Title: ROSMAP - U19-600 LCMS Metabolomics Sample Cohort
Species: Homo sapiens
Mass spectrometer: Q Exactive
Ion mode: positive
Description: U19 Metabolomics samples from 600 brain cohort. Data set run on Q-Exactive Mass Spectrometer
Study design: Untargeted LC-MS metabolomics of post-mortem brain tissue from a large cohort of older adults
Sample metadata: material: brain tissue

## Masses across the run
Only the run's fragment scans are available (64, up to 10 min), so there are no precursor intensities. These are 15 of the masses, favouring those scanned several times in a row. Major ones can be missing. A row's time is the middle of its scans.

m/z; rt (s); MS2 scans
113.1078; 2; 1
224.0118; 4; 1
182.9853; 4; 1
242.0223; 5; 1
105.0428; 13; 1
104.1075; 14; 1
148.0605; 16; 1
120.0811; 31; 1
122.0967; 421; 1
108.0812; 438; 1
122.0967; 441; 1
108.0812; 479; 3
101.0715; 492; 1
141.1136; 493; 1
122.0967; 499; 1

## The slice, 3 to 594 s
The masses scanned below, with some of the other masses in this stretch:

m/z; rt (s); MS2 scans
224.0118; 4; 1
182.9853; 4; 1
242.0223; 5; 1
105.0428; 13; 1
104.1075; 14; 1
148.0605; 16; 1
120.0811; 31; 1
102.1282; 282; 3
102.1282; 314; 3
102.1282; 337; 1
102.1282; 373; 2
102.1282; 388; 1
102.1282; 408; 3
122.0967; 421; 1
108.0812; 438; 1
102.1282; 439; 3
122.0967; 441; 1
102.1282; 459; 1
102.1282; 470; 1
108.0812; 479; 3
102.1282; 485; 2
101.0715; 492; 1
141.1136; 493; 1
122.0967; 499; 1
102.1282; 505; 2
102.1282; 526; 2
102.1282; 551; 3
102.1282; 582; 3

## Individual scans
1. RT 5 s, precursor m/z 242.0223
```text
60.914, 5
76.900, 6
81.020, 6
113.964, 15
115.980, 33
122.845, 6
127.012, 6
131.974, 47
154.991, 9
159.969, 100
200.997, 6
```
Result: Likely inorganic or metal-containing ion.

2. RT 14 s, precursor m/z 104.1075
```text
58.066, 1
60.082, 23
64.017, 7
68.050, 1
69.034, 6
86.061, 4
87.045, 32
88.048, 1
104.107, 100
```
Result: Composition C5H14NO+; not identified further.

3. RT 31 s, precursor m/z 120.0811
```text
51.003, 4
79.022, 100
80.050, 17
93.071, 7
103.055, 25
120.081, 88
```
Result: Composition C8H10N+; not identified further. This scan alone may not settle the call.

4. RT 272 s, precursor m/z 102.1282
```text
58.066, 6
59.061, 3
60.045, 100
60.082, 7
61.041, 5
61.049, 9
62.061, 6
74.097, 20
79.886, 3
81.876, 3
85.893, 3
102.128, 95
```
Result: Composition C6H16N+; not identified further.

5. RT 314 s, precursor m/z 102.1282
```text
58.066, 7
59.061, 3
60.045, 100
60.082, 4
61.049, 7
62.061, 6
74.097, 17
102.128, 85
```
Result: Composition C6H16N+; not identified further.

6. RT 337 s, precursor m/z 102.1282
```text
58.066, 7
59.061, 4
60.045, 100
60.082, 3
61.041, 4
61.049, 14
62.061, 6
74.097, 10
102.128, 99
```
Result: Composition C6H16N+; not identified further. Much of the strong signal is not assigned to this ion.

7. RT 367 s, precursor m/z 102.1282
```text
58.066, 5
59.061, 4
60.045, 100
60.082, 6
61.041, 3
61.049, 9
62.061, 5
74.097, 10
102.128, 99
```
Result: Composition C6H16N+; not identified further.

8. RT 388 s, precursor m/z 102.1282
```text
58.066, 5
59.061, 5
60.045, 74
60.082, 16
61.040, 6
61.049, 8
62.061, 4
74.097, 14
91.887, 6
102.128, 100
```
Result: Composition C6H16N+; not identified further.

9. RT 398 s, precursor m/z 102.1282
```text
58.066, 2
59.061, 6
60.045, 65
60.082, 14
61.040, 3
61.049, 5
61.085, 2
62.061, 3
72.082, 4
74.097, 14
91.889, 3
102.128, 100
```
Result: Composition C6H16N+; not identified further.

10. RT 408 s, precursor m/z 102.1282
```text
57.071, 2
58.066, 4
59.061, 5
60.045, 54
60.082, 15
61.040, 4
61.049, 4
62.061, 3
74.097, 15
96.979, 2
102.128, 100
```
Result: Likely formula C6H15N ([M+H]+, ion C6H16N+).

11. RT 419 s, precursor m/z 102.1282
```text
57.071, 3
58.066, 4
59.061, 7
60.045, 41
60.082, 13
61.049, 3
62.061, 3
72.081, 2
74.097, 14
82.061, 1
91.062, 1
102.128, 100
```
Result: Likely formula C6H15N ([M+H]+, ion C6H16N+).

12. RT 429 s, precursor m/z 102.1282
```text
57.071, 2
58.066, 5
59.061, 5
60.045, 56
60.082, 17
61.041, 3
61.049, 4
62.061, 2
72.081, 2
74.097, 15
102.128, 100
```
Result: Likely formula C6H15N ([M+H]+, ion C6H16N+).

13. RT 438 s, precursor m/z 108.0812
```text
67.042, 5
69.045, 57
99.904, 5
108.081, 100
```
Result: Composition C7H10N+; not identified further. May be an in-source fragment.

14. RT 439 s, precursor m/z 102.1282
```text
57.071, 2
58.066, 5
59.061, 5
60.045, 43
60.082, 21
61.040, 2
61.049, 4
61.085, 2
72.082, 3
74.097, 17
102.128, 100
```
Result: Likely formula C6H15N ([M+H]+, ion C6H16N+).

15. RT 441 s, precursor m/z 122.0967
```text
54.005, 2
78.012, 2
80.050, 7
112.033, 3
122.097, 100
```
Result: Best ion formula, uncertain: C8H12N+.

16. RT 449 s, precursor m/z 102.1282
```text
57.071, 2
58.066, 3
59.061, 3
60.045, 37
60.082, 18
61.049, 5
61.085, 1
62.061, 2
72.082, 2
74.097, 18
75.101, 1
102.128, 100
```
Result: Likely formula C6H15N ([M+H]+, ion C6H16N+).

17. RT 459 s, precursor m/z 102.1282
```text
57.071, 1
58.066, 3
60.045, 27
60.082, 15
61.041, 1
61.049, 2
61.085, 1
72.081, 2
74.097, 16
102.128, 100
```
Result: Best ion formula, uncertain: C6H16N+.
Assigned peaks:
- 102.128 C6H16N+ (precursor)
- 74.097 C4H12N+
- 72.081 C4H10N+
- 60.082 C3H10N+
- 58.066 C3H8N+

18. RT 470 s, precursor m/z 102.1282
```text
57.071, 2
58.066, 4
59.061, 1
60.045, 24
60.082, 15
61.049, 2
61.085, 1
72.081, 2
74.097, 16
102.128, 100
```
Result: Best ion formula, uncertain: C6H16N+.
Assigned peaks:
- 102.128 C6H16N+ (precursor)
- 74.097 C4H12N+
- 72.081 C4H10N+
- 60.082 C3H10N+
- 58.066 C3H8N+
- 57.071 C4H9+

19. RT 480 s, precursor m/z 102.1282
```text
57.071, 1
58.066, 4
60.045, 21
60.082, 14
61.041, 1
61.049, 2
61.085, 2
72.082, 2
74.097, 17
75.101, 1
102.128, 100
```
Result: Best ion formula, uncertain: C6H16N+.
Assigned peaks:
- 102.128 C6H16N+ (precursor)
- 74.097 C4H12N+
- 72.082 C4H10N+
- 60.082 C3H10N+
- 58.066 C3H8N+

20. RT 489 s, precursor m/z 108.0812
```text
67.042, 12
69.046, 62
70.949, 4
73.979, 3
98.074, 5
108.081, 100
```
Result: Composition C7H10N+; not identified further. May be an in-source fragment.

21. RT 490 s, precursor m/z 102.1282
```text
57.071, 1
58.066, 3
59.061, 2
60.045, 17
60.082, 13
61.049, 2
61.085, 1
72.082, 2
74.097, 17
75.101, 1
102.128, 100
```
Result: Best ion formula, uncertain: C6H16N+.
Assigned peaks:
- 102.128 C6H16N+ (precursor)
- 74.097 C4H12N+
- 72.082 C4H10N+
- 60.082 C3H10N+
- 58.066 C3H8N+

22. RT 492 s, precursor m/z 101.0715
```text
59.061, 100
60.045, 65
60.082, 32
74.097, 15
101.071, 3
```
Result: Best ion formula, uncertain: C4H9N2O+.
Assigned peaks:
- 101.071 C4H9N2O+ (precursor)
- 60.045 C2H6NO+
- 59.061 C2H7N2+

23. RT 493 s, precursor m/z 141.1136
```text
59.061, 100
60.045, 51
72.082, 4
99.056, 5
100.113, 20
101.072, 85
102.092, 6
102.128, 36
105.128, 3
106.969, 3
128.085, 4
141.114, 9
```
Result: Likely formula C6H12N4 ([M+H]+, ion C6H13N4+). Much of the strong signal is not assigned to this ion.

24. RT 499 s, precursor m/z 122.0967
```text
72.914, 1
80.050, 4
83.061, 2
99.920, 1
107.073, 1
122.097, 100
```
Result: Likely formula C8H11N ([M+H]+, ion C8H12N+).
Assigned peaks:
- 122.097 C8H12N+ (precursor)
- 107.073 C7H9N+•
- 80.050 C5H6N+
Ranked candidates:
- 3-propan-2-ylpyridine, CC(C)c1cccnc1 as [M+H]+ (38%)
- 4-propan-2-ylpyridine, CC(C)c1ccncc1 as [M+H]+ (22%)
- 1-propylpyridin-1-ium, CCC[n+]1ccccc1 as [M]+ (3%)
- not listed (37%)

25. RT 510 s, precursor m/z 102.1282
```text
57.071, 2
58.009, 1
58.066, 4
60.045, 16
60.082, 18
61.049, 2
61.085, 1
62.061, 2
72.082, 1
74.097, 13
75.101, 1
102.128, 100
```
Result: Best ion formula, uncertain: C6H16N+. Likely class: Organonitrogen compounds.
Assigned peaks:
- 102.128 C6H16N+ (precursor)
- 74.097 C4H12N+
- 72.082 C4H10N+
- 60.082 C3H10N+
- 58.066 C3H8N+
- 57.071 C4H9+

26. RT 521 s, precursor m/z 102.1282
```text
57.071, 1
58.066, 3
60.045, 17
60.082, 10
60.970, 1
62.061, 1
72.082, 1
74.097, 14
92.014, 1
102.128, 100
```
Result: Best ion formula, uncertain: C6H16N+.
Assigned peaks:
- 102.128 C6H16N+ (precursor)
- 74.097 C4H12N+
- 72.082 C4H10N+
- 60.082 C3H10N+
- 58.066 C3H8N+
- 57.071 C4H9+

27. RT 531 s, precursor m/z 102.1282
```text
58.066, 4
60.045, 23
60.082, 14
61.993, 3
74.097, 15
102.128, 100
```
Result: Best ion formula, uncertain: C6H16N+.
Assigned peaks:
- 102.128 C6H16N+ (precursor)
- 74.097 C4H12N+
- 60.082 C3H10N+
- 58.066 C3H8N+

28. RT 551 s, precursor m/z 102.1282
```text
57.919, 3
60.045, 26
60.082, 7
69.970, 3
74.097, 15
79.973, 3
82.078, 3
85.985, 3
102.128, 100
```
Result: Best ion formula, uncertain: C6H16N+.

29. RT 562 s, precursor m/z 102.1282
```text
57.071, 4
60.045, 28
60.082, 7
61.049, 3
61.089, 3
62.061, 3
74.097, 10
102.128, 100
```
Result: Likely formula C6H15N ([M+H]+, ion C6H16N+).

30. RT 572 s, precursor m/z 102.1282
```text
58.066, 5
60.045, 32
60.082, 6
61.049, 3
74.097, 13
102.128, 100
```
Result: Likely formula C6H15N ([M+H]+, ion C6H16N+).

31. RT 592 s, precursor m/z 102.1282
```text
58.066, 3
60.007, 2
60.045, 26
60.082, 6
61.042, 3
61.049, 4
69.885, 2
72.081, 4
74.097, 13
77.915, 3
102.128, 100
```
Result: Composition C6H16N+; not identified further.

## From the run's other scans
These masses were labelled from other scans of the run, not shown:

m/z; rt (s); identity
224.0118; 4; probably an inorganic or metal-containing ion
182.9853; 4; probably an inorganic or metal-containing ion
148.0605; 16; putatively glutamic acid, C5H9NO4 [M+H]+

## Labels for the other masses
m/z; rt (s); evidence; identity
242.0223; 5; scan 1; probably an inorganic or metal-containing ion
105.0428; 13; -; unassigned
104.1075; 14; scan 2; probably C5H14NO+
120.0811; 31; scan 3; probably C8H10N+
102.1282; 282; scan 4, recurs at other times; probably C6H16N+ (perhaps background, or a peak's tail)
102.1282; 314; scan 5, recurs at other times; probably C6H16N+ (perhaps background, or a peak's tail)
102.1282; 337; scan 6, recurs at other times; probably C6H16N+ (the spectrum may be mixed) (perhaps background, or a peak's tail)
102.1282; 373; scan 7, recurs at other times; probably C6H16N+ (perhaps background, or a peak's tail)
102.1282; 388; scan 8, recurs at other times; probably C6H16N+ (perhaps background, or a peak's tail)
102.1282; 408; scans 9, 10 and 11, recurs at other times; probably C6H15N [M+H]+ (perhaps background, or a peak's tail)
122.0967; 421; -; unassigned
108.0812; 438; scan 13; probably C7H10N+
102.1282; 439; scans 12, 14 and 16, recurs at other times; probably C6H15N [M+H]+ (perhaps background, or a peak's tail)
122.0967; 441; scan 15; tentatively C8H12N+
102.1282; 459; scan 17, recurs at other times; tentatively C6H16N+ (perhaps background, or a peak's tail)
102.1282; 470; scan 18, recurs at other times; tentatively C6H16N+ (perhaps background, or a peak's tail)
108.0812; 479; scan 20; probably C7H10N+
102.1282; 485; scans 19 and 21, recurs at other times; tentatively C6H16N+ (perhaps background, or a peak's tail)
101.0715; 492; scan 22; tentatively C4H9N2O+
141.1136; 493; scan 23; probably C6H12N4 [M+H]+ (the spectrum may be mixed)
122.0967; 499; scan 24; probably C8H11N [M+H]+
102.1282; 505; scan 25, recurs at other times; tentatively C6H16N+ (perhaps background, or a peak's tail)
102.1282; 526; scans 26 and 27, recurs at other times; tentatively C6H16N+ (perhaps background, or a peak's tail)
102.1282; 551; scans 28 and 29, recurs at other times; probably C6H15N [M+H]+ (perhaps background, or a peak's tail)
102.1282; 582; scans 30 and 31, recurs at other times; probably C6H15N [M+H]+ (perhaps background, or a peak's tail)